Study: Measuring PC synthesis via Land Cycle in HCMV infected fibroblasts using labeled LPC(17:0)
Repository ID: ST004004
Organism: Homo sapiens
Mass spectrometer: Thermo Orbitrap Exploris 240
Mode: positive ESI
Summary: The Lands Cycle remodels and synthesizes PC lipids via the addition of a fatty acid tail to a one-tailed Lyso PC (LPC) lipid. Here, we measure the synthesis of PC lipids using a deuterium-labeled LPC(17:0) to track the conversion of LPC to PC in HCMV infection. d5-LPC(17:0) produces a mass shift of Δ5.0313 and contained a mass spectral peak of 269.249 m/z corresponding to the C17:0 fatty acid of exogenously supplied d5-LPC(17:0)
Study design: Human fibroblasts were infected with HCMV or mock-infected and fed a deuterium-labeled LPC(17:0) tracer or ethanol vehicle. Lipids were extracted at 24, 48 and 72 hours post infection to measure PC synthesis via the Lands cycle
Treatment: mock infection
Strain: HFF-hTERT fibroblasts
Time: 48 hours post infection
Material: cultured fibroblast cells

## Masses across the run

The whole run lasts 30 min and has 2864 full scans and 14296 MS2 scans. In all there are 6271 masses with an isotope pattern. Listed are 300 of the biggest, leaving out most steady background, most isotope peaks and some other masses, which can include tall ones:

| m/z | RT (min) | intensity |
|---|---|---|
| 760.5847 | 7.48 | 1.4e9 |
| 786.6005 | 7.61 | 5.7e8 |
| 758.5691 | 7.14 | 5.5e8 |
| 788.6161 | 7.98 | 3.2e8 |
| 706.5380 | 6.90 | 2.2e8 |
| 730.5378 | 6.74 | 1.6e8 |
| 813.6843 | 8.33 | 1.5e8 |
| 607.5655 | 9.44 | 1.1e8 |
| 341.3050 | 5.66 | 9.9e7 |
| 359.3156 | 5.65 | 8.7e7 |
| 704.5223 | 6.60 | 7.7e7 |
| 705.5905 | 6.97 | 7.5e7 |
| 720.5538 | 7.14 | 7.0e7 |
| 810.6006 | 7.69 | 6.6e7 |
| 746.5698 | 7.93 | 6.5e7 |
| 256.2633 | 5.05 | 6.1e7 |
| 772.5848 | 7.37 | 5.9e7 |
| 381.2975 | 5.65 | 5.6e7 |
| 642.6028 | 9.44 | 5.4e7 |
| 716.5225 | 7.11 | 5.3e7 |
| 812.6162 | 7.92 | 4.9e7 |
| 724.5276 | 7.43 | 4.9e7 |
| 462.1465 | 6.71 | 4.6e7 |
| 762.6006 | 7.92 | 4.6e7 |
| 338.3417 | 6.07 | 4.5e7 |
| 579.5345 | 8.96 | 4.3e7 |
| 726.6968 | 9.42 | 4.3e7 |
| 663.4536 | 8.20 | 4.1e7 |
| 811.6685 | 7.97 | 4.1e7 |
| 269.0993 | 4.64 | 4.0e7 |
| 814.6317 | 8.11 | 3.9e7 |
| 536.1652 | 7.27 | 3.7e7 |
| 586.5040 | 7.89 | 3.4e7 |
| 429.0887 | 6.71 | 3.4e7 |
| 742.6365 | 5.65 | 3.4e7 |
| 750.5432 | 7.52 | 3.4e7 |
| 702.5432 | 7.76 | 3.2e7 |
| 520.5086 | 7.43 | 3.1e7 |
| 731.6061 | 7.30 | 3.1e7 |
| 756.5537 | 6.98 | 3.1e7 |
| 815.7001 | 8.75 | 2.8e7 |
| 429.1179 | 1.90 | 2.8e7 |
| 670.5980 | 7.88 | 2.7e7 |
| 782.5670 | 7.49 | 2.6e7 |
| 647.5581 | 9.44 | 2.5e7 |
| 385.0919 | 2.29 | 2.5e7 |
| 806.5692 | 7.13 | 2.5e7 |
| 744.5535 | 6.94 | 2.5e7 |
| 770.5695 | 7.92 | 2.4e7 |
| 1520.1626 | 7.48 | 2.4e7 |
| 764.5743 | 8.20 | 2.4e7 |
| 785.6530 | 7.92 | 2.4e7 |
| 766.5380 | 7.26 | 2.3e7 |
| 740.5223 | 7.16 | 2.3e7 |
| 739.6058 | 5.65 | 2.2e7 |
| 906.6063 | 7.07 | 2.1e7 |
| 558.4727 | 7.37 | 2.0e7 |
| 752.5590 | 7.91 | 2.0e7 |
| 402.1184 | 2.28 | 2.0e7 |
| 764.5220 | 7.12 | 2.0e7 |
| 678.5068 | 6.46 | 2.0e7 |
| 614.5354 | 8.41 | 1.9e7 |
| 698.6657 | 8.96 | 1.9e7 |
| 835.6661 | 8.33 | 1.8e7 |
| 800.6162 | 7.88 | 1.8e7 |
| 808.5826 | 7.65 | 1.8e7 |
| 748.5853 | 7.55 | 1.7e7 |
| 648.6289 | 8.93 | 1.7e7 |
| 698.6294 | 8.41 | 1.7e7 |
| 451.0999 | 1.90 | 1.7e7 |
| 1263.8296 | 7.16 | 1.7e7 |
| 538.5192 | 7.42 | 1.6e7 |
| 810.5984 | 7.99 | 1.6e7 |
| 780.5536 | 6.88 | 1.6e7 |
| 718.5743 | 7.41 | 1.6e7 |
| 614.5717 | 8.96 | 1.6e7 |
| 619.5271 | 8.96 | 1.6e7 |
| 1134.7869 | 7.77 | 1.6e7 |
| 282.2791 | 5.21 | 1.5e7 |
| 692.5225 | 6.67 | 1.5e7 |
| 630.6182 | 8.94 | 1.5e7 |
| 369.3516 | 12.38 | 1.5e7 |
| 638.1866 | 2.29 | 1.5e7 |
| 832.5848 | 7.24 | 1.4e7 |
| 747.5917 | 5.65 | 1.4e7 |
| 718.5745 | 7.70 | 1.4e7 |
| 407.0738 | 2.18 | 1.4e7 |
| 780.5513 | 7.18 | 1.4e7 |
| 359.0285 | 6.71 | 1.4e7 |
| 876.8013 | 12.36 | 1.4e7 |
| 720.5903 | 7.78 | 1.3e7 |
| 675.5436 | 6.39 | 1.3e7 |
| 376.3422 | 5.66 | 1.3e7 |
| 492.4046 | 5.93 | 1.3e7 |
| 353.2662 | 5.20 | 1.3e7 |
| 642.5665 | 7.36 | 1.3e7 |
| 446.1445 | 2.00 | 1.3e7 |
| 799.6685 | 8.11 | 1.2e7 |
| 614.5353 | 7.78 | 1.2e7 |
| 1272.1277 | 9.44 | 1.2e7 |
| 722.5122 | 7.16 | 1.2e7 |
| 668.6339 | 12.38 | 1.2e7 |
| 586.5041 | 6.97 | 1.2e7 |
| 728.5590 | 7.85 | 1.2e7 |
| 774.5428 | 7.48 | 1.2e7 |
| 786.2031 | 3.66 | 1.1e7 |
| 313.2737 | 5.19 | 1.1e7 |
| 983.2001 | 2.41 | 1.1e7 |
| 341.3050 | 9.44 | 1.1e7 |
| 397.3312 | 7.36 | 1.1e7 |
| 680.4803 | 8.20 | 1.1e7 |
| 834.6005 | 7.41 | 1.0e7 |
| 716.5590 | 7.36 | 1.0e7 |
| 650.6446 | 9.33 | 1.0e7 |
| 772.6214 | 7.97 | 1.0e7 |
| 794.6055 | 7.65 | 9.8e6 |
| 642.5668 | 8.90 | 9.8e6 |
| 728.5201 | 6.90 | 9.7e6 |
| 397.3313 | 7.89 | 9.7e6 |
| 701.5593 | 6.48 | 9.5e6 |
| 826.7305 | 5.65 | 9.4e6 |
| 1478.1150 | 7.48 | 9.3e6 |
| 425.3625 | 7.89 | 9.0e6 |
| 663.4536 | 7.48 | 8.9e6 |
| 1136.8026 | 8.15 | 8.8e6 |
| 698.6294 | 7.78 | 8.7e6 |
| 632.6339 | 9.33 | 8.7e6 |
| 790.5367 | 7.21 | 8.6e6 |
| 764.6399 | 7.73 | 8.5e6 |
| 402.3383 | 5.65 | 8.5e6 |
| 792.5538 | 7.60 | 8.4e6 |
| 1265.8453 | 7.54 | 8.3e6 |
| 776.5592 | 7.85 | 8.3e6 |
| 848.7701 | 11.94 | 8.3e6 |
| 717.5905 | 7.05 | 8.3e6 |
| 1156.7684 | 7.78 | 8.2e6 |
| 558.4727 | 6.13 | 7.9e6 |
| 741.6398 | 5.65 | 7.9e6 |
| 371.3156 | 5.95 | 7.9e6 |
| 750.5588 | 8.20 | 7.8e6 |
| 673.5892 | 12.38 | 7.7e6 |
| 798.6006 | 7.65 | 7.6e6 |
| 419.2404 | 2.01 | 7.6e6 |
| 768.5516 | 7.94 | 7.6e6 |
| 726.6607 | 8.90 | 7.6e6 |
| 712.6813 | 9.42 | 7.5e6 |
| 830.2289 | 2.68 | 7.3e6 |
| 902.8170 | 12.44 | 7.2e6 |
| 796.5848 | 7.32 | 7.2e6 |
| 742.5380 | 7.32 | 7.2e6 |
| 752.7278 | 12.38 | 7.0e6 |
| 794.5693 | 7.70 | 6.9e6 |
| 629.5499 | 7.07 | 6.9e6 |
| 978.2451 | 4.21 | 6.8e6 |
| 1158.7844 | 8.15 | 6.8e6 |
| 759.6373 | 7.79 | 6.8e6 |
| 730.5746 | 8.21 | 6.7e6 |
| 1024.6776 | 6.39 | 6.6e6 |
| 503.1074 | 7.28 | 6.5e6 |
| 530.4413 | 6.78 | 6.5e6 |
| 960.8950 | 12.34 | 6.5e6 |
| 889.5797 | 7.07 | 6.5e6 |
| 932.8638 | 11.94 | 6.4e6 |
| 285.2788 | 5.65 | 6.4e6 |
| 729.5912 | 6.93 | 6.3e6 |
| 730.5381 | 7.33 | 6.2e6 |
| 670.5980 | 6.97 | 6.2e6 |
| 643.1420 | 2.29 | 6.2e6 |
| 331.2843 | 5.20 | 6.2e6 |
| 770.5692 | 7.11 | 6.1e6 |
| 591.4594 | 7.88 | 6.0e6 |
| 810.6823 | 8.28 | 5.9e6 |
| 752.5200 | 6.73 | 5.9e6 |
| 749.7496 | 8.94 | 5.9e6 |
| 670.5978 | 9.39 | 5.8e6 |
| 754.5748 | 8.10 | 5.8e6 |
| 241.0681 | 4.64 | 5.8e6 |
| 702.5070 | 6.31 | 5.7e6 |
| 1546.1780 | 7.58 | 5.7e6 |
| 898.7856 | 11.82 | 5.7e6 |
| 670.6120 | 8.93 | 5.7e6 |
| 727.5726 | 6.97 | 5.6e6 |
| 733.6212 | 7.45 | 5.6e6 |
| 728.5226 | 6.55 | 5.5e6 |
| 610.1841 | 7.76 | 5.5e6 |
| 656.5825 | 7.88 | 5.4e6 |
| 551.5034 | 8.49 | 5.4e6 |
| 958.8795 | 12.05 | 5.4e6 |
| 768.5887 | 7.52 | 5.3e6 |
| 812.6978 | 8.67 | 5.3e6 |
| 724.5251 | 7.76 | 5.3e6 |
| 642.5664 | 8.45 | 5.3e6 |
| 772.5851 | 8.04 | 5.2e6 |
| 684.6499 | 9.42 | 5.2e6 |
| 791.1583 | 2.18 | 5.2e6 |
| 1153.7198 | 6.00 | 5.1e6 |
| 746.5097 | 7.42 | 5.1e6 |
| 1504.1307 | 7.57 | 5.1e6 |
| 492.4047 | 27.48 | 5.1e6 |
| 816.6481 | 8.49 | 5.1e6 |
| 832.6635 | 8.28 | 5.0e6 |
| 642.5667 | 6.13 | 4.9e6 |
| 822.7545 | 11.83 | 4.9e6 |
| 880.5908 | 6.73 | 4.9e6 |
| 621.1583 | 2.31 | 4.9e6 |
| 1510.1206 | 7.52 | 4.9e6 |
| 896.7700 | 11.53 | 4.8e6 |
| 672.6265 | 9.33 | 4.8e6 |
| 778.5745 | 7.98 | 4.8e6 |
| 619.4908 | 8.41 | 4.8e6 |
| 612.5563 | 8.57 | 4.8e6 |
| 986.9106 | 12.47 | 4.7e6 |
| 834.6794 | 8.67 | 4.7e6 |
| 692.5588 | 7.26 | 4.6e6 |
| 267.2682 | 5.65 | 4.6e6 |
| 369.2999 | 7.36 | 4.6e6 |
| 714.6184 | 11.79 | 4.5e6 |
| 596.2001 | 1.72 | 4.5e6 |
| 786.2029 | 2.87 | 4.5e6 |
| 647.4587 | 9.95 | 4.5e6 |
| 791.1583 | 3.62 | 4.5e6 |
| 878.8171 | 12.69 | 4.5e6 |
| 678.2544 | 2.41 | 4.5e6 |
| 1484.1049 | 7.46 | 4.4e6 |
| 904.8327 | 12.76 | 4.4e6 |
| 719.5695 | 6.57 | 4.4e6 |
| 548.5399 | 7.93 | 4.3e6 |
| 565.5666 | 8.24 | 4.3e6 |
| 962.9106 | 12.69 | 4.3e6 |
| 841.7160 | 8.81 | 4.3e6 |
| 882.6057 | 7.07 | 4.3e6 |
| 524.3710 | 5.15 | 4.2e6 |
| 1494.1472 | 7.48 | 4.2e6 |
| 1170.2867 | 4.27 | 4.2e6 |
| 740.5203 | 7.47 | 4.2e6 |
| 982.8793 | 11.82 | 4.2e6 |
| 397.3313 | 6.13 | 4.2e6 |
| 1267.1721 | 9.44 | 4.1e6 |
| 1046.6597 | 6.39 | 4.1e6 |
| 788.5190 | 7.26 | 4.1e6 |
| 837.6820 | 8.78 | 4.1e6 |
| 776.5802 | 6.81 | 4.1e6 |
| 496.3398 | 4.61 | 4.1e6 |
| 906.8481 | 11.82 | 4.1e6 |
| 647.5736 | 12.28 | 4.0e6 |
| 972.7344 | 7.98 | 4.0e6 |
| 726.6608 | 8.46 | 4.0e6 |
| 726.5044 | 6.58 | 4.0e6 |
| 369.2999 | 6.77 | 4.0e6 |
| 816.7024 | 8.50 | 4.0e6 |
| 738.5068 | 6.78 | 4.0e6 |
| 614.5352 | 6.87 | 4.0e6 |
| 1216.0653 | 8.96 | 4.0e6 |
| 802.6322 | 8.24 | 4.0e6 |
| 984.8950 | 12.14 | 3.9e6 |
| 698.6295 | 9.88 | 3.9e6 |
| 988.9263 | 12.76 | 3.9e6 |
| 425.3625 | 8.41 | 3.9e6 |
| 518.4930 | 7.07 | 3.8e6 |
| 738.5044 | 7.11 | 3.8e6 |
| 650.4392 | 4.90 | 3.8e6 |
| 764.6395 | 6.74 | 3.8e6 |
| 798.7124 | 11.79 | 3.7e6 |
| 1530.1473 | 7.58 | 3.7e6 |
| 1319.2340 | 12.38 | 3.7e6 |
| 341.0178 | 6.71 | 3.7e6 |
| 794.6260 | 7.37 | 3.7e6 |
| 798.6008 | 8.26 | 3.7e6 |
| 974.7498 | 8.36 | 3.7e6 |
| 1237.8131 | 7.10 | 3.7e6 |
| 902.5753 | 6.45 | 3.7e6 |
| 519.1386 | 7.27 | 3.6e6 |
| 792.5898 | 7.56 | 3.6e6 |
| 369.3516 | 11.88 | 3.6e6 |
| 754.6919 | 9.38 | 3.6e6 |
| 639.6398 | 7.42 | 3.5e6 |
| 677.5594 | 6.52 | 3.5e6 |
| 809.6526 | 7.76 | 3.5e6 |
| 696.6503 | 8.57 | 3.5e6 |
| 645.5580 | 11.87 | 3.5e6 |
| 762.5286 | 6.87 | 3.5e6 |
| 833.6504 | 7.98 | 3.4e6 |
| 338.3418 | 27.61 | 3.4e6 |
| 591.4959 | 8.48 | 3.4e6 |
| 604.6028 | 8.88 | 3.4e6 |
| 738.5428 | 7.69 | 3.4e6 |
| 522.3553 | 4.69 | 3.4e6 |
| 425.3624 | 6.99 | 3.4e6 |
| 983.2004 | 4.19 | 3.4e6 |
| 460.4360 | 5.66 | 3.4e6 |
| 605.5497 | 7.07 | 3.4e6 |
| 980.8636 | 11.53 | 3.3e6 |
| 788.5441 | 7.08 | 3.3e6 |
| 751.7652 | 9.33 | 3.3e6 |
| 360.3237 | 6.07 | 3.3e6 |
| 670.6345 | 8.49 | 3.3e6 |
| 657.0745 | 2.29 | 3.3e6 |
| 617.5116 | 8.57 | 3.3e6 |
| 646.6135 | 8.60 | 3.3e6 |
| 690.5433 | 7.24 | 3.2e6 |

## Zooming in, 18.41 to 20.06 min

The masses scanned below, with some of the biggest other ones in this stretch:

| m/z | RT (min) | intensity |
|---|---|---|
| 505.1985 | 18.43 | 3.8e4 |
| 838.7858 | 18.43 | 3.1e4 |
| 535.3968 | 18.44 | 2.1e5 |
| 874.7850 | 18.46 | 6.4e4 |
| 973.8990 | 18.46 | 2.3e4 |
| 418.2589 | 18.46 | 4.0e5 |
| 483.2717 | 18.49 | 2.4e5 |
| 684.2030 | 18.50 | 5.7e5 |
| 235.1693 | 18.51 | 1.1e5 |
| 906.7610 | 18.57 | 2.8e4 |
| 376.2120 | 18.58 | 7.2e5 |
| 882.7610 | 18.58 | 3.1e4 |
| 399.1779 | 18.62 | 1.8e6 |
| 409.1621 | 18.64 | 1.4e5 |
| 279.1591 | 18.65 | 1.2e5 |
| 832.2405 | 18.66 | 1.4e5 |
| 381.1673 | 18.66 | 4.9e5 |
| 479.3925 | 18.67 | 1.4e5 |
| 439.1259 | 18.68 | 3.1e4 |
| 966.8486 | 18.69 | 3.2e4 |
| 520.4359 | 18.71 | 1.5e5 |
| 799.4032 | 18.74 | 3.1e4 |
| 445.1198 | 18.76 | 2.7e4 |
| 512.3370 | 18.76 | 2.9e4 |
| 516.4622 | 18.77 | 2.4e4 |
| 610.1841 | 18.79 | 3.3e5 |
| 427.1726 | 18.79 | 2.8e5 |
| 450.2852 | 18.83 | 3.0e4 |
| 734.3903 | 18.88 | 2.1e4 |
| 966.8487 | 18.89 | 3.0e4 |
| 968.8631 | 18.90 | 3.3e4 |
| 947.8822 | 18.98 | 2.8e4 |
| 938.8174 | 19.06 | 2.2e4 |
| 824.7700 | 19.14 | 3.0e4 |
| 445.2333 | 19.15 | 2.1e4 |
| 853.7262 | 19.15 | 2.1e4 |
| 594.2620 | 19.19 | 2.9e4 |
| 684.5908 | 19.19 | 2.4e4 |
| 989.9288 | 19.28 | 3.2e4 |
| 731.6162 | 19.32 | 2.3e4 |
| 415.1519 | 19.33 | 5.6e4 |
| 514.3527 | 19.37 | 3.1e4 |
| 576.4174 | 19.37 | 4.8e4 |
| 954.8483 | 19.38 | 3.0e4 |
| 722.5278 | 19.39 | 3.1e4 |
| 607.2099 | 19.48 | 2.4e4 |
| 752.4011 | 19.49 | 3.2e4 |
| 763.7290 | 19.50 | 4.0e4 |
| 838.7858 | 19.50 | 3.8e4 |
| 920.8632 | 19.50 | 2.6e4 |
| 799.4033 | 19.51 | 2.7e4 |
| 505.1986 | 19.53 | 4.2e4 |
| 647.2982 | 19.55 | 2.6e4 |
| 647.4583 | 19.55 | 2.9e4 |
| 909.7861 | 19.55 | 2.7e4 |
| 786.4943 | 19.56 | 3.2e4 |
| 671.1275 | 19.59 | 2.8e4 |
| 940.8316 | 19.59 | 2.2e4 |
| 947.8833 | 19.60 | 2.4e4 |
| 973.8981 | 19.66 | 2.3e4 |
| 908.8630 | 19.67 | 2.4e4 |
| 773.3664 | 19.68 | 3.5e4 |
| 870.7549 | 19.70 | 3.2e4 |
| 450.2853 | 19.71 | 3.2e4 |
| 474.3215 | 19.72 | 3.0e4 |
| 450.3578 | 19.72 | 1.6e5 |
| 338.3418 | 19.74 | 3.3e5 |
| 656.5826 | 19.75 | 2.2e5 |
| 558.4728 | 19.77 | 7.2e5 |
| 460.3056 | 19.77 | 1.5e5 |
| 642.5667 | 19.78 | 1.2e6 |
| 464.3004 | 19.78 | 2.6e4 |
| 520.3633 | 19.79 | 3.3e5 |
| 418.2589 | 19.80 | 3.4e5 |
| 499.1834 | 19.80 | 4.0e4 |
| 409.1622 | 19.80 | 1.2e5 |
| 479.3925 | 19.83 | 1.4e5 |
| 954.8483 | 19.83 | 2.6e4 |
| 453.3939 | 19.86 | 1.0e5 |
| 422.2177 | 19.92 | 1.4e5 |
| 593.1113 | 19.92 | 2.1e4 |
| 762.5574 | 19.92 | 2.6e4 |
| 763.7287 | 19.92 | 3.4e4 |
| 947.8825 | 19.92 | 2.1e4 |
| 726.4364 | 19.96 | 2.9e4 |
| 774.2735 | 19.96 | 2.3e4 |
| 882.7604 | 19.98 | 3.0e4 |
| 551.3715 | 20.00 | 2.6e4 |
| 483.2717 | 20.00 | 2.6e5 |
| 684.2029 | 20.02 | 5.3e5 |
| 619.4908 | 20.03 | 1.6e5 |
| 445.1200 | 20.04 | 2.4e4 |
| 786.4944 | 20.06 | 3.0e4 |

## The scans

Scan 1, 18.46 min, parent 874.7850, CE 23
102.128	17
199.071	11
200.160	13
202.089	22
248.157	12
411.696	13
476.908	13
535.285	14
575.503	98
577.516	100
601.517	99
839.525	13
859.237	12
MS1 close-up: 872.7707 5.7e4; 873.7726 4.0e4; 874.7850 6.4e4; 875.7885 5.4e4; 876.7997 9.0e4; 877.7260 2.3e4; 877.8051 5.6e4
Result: The ion is C55H104NO6+. Confidence 1.00. Likely class: Glycerolipids.
Peak formulas, by exact mass:
  m/z 601.517 C39H69O4+
  m/z 575.503 C37H67O4+
  m/z 248.157 C19H20+•

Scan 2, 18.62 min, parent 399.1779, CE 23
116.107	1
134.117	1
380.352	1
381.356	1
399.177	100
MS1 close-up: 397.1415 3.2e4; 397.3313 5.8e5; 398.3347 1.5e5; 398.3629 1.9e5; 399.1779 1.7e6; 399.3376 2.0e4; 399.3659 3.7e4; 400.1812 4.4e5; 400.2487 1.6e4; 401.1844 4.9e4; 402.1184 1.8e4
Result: Ion formula probably C21H28NaO6+. This ion alone may not settle the call.

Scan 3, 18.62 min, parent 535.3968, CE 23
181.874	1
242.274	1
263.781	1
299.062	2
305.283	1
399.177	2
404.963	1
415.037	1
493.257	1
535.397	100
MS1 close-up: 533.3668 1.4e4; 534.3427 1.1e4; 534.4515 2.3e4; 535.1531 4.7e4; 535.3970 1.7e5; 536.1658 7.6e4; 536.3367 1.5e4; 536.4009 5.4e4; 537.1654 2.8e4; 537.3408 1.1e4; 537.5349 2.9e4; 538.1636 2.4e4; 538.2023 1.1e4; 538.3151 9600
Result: Ion formula probably C30H56NaO6+. This ion alone may not settle the call.

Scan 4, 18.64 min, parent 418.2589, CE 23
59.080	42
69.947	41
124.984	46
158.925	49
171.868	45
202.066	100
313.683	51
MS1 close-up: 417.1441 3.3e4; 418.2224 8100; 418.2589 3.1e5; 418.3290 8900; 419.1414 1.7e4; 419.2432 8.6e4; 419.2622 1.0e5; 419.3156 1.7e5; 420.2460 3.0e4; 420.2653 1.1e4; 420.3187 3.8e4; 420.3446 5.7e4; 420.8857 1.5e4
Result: Ion formula probably C24H36NO5+.

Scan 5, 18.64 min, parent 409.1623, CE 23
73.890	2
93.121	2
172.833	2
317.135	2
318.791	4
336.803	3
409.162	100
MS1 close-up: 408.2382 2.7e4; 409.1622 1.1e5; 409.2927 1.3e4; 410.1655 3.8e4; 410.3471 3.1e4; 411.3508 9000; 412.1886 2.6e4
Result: Ion formula probably C22H26NaO6+. This ion alone may not settle the call.

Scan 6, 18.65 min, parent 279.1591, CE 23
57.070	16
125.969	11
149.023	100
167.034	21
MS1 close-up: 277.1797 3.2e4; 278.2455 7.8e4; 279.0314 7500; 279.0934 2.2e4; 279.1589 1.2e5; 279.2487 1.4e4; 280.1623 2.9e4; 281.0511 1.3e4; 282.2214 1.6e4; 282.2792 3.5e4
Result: [M+H]+ of C16H22O4; a weak lead is MEHP, CCCCC(CC)COC(=O)c1ccccc1C(=O)O or something close to it. Confidence 0.66. Likely class: Benzene and substituted derivatives.
Candidates for C16H22O4 [M+H]+, with the chance of each:
  MEHP, CCCCC(CC)COC(=O)c1ccccc1C(=O)O 0.33
  Octyl hydrogen phthalate, CCCCCCCCOC(=O)c1ccccc1C(=O)O 0.04
  other 0.63
Peak formulas, by exact mass:
  m/z 167.034 C8H7O4+
  m/z 149.023 C8H5O3+
  m/z 57.070 C4H9+

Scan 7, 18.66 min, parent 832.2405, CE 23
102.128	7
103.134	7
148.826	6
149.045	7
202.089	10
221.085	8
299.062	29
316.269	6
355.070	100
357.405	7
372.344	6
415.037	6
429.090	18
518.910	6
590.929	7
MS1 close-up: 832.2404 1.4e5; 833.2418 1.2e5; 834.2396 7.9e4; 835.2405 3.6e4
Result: Reads as siloxane background ion. A better scan would help confirm this. Confidence 0.93.

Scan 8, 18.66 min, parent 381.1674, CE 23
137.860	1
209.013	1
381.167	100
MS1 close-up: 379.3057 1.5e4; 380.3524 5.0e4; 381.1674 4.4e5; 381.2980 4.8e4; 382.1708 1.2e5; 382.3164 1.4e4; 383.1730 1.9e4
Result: Ion formula probably C21H26NaO5+. This ion alone may not settle the call.

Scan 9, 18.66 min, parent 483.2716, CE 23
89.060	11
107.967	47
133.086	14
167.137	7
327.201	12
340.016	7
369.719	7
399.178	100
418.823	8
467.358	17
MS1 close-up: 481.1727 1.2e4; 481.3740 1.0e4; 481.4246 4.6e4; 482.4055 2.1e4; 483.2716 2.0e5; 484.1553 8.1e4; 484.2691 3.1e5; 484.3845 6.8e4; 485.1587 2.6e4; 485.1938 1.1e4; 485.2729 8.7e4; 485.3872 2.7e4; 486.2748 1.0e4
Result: No confident formula. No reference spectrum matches.

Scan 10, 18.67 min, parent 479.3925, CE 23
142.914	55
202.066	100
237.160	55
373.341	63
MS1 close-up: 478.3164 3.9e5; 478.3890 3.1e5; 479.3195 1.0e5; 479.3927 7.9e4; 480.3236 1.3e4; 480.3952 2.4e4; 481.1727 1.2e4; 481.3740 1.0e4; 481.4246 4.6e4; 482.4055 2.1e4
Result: Ion formula probably C29H52NO4+. The selected precursor is its M+1 isotope peak. The spectrum may be mixed.

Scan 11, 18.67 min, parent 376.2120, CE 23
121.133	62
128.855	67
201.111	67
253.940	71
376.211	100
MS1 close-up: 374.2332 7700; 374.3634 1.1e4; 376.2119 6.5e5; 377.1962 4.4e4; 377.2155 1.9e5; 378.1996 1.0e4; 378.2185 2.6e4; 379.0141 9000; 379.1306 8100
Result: Ion formula probably C21H30NO5+. Much of the strong signal is not assigned to this ion.

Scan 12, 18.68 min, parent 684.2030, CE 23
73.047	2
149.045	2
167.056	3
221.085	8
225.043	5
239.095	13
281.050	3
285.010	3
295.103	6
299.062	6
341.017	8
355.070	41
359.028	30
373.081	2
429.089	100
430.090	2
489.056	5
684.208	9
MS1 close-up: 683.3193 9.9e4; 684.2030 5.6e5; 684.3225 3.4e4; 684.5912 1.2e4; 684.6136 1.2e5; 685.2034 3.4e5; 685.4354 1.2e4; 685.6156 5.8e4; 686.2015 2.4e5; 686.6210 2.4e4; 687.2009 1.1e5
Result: Reads as siloxane background ion. Confidence 0.95.

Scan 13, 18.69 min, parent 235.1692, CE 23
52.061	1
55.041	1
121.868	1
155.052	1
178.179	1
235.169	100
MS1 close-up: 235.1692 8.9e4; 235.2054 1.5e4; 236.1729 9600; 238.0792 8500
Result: Ion formula probably C15H23O2+. A better scan would help confirm this.

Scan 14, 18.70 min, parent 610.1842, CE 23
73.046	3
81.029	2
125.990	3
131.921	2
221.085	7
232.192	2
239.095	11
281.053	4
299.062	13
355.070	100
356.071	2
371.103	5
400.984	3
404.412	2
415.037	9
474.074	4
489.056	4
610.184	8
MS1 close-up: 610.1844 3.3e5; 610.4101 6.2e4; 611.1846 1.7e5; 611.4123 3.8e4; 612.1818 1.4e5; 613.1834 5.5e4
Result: Reads as siloxane background ion. Confidence 0.95.

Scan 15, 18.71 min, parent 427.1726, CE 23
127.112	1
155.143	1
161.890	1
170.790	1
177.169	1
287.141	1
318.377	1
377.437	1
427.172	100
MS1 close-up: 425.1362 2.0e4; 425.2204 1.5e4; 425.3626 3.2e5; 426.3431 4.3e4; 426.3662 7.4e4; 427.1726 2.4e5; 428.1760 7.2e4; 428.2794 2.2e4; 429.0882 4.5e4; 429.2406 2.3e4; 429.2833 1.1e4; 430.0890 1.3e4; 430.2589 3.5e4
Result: Ion formula probably C22H28NaO7+. A better scan would help confirm this.

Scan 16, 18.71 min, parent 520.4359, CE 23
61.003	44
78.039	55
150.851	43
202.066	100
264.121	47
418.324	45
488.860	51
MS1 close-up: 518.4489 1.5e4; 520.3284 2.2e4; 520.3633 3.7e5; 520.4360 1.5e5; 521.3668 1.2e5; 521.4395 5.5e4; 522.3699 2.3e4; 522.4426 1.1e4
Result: Ion formula probably C32H58NO4+. Much of the strong signal is not assigned to this ion. The spectrum may be mixed.

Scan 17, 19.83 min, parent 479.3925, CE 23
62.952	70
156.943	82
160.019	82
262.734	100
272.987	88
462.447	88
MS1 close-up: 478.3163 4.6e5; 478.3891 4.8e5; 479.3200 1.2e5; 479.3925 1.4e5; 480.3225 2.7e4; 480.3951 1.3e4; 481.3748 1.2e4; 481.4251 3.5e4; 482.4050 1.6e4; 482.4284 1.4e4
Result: Ion formula probably C29H52NO4+. The selected precursor is its M+1 isotope peak.

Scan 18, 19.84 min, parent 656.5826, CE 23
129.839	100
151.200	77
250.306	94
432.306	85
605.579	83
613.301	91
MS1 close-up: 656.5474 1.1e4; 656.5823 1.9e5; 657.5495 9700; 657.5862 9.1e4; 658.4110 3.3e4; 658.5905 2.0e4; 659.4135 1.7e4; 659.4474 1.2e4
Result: The ion is C39H78NO6+. A better scan would help confirm this. Much of the strong signal is not assigned to this ion.

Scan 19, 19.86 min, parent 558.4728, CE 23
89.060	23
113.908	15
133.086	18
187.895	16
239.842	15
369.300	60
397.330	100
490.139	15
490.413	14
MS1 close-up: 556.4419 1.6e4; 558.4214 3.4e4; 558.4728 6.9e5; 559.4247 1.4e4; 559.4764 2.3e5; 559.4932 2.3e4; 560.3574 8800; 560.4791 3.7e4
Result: Ion formula probably C32H64NO6+.
Peak formulas, by exact mass:
  m/z 397.330 C24H45O4+
  m/z 369.300 C22H41O4+

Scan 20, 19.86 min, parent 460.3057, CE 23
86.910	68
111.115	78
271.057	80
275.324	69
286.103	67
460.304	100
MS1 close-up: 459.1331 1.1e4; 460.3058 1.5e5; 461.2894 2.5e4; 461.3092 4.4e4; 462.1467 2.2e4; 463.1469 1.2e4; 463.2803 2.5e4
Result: Ion formula probably C27H42NO5+. Much of the strong signal is not assigned to this ion.

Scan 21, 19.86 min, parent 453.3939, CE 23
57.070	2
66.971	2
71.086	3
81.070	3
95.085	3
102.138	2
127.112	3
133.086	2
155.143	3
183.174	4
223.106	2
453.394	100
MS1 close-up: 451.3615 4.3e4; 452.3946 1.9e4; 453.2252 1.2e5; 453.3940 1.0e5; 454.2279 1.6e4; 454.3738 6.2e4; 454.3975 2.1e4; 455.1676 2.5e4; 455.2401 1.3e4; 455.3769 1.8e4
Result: Ion formula probably C28H53O4+. Confidence 0.52. The spectrum may be mixed.
Peak formulas, by exact mass:
  m/z 453.394 C28H53O4+ (precursor)
  m/z 183.174 C12H23O+
  m/z 155.143 C10H19O+
  m/z 127.112 C8H15O+
  m/z 95.085 C7H11+
  m/z 81.070 C6H9+
  m/z 71.086 C5H11+
  m/z 57.070 C4H9+

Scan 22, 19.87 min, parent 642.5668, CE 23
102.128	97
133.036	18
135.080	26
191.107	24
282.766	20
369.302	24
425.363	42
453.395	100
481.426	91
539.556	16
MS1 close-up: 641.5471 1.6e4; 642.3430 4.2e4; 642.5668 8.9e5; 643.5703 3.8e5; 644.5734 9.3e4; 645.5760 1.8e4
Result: The ion is C38H76NO6+. Confidence 1.00. Likely class: Glycerolipids.
Peak formulas, by exact mass:
  m/z 481.426 C30H57O4+
  m/z 425.363 C26H49O4+
  m/z 191.107 C12H15O2+
  m/z 135.080 C9H11O+

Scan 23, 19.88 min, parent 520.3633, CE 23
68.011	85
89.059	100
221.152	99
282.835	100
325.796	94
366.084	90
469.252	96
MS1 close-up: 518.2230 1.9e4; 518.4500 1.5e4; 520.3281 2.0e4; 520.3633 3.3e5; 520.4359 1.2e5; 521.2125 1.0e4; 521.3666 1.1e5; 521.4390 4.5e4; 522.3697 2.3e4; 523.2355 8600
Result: Ion formula probably C30H50NO6+. Much of the strong signal is not assigned to this ion.

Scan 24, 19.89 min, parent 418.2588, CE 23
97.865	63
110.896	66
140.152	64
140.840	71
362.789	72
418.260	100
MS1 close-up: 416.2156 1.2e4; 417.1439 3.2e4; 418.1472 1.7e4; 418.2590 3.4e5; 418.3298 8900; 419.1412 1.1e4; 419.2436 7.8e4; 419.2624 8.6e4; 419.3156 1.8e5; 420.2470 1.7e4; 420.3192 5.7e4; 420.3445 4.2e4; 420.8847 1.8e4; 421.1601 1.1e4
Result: Ion formula probably C24H36NO5+.

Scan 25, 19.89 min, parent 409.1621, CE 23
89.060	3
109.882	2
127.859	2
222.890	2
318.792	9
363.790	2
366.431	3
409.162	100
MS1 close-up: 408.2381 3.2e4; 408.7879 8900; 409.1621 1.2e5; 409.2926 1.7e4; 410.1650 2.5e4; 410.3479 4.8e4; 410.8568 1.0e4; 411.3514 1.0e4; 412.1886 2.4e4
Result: The ion is C22H26NaO6+. This ion alone may not settle the call.

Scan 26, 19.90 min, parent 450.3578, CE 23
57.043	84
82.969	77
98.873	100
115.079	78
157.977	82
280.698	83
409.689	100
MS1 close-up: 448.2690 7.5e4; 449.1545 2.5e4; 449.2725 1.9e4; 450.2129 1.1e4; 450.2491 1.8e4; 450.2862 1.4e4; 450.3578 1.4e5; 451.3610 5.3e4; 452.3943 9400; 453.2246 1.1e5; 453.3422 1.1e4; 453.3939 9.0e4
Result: Ion formula probably C27H48NO4+. Much of the strong signal is not assigned to this ion.

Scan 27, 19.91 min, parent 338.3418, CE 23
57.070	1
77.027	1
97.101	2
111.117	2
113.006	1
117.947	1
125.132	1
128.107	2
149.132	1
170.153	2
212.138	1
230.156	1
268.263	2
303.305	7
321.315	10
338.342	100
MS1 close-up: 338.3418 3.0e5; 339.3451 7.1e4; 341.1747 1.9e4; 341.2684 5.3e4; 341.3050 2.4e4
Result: A weak lead: FA 22:1 amide, C22H43NO, [M+H]+. Confidence 0.66.
Peak formulas, by exact mass:
  m/z 338.342 C22H44NO+ (precursor)
  m/z 321.315 C22H41O+ (loss of NH3)
  m/z 303.305 C22H39+ (loss of H2O + NH3)
  m/z 268.263 C17H34NO+ (loss of C5H10)
  m/z 170.153 C10H20NO+
  m/z 149.132 C11H17+
  m/z 128.107 C7H14NO+
  m/z 125.132 C9H17+
  m/z 111.117 C8H15+
  m/z 97.101 C7H13+
  m/z 57.070 C4H9+

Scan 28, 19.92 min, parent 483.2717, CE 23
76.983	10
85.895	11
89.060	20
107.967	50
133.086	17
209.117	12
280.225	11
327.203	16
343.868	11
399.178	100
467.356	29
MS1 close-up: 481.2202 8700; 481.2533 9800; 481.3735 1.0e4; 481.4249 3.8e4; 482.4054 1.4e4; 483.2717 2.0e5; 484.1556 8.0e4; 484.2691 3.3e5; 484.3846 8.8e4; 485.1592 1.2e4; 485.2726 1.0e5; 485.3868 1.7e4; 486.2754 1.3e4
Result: No confident formula. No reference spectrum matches.

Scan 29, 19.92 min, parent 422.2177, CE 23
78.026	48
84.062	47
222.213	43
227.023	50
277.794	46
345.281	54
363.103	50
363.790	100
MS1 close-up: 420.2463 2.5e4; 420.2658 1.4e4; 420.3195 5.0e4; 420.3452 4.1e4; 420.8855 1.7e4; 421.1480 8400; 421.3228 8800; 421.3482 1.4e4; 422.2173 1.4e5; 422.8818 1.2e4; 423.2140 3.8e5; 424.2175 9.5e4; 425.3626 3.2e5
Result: Ion formula probably C22H32NO7+. This ion alone may not settle the call. Much of the strong signal is not assigned to this ion.

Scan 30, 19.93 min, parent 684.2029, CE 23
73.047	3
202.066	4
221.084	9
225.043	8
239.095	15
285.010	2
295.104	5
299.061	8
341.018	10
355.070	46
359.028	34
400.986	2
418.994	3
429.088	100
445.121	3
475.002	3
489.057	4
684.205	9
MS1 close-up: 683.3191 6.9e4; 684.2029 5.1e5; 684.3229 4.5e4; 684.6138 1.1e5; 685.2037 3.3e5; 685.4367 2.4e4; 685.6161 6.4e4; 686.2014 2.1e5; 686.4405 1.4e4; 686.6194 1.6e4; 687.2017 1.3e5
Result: Reads as siloxane background ion. Confidence 0.95.

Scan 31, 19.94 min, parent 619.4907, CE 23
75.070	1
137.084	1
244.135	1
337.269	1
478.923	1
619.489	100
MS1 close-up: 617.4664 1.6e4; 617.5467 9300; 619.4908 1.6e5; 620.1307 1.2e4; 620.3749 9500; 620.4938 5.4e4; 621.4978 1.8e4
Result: The ion is C36H68NaO6+. This ion alone may not settle the call.

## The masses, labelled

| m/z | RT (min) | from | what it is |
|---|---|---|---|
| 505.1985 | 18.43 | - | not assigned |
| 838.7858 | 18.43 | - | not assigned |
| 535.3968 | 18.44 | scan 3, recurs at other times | tentatively C30H56NaO6+ (perhaps background, or a peak's tail) |
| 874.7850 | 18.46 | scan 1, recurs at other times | C55H104NO6+ (perhaps background, or a peak's tail) |
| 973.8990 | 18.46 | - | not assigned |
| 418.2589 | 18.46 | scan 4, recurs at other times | tentatively C24H36NO5+ (perhaps background, or a peak's tail) |
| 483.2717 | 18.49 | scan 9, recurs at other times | not assigned (perhaps background, or a peak's tail) |
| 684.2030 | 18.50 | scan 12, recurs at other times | probably a siloxane background ion (perhaps background, or a peak's tail) |
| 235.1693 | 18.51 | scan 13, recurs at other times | tentatively C15H23O2+ (perhaps background, or a peak's tail) |
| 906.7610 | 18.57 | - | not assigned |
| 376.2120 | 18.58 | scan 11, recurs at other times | tentatively C21H30NO5+ (the spectrum may be mixed) (perhaps background, or a peak's tail) |
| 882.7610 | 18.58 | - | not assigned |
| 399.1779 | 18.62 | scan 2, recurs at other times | tentatively C21H28NaO6+ (perhaps background, or a peak's tail) |
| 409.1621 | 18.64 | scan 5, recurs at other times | tentatively C22H26NaO6+ (perhaps background, or a peak's tail) |
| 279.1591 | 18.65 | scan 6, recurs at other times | tentatively MEHP or an isomer, C16H22O4 [M+H]+, usually a lab contaminant (perhaps background, or a peak's tail) |
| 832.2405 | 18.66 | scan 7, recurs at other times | probably a siloxane background ion (perhaps background, or a peak's tail) |
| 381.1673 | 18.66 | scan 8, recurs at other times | tentatively C21H26NaO5+ (perhaps background, or a peak's tail) |
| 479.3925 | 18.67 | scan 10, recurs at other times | perhaps an isotope peak of C29H52NO4+ (perhaps background, or a peak's tail) |
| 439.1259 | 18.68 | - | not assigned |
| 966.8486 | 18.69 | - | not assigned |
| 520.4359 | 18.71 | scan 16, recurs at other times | tentatively C32H58NO4+ (the spectrum may be mixed) (perhaps background, or a peak's tail) |
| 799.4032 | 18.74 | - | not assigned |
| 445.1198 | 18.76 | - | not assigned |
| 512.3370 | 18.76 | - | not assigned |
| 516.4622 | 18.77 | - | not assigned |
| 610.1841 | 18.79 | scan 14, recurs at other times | probably a siloxane background ion (perhaps background, or a peak's tail) |
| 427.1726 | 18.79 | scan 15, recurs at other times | tentatively C22H28NaO7+ (perhaps background, or a peak's tail) |
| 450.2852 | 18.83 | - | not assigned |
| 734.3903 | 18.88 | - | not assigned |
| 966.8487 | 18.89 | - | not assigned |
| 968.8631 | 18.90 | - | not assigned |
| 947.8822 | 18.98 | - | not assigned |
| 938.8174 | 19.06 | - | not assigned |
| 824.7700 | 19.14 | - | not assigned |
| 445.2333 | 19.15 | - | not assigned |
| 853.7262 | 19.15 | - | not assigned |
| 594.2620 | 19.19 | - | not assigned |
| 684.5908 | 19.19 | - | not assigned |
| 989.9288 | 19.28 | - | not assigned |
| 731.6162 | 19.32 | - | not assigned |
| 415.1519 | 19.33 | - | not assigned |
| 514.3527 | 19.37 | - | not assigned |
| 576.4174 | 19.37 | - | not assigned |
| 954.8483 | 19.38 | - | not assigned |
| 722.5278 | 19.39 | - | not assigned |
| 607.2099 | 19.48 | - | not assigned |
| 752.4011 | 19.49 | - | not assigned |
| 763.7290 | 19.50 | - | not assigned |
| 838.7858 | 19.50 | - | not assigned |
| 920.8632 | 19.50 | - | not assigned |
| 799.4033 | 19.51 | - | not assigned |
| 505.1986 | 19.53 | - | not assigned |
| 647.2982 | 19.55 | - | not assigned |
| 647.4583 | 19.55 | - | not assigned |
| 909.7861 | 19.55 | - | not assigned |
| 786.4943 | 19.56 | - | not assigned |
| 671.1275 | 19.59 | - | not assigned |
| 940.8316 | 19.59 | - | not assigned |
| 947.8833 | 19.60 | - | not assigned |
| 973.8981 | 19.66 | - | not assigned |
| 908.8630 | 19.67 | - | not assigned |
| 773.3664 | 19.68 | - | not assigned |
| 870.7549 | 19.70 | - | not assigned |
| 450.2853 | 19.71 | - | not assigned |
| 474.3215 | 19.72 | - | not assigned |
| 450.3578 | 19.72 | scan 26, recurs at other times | tentatively C27H48NO4+ (the spectrum may be mixed) (perhaps background, or a peak's tail) |
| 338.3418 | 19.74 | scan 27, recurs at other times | tentatively FA 22:1 amide, C22H43NO [M+H]+, usually a lab contaminant (perhaps background, or a peak's tail) |
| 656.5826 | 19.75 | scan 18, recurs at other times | probably C39H78NO6+ (the spectrum may be mixed) (perhaps background, or a peak's tail) |
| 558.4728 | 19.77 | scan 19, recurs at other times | tentatively C32H64NO6+ (perhaps background, or a peak's tail) |
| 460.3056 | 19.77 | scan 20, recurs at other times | tentatively C27H42NO5+ (the spectrum may be mixed) (perhaps background, or a peak's tail) |
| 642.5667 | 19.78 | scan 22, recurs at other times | C38H76NO6+ (perhaps background, or a peak's tail) |
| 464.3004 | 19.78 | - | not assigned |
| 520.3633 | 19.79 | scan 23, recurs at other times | tentatively C30H50NO6+ (the spectrum may be mixed) (perhaps background, or a peak's tail) |
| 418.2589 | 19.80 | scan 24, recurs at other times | tentatively C24H36NO5+ (perhaps background, or a peak's tail) |
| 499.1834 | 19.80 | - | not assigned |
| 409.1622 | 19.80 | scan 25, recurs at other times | probably C22H26NaO6+ (perhaps background, or a peak's tail) |
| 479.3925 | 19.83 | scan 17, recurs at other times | perhaps an isotope peak of C29H52NO4+ (perhaps background, or a peak's tail) |
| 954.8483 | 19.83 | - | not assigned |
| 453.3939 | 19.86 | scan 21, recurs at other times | tentatively C28H53O4+ (the spectrum may be mixed) (perhaps background, or a peak's tail) |
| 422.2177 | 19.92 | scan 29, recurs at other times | tentatively C22H32NO7+ (the spectrum may be mixed) (perhaps background, or a peak's tail) |
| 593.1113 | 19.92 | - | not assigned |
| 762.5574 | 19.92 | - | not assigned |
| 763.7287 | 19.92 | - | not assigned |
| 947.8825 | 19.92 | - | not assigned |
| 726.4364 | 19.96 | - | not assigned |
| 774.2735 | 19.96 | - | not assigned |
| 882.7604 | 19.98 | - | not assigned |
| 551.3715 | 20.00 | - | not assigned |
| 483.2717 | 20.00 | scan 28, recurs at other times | not assigned (perhaps background, or a peak's tail) |
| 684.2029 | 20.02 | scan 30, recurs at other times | probably a siloxane background ion (perhaps background, or a peak's tail) |
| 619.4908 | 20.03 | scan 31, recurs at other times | probably C36H68NaO6+ (perhaps background, or a peak's tail) |
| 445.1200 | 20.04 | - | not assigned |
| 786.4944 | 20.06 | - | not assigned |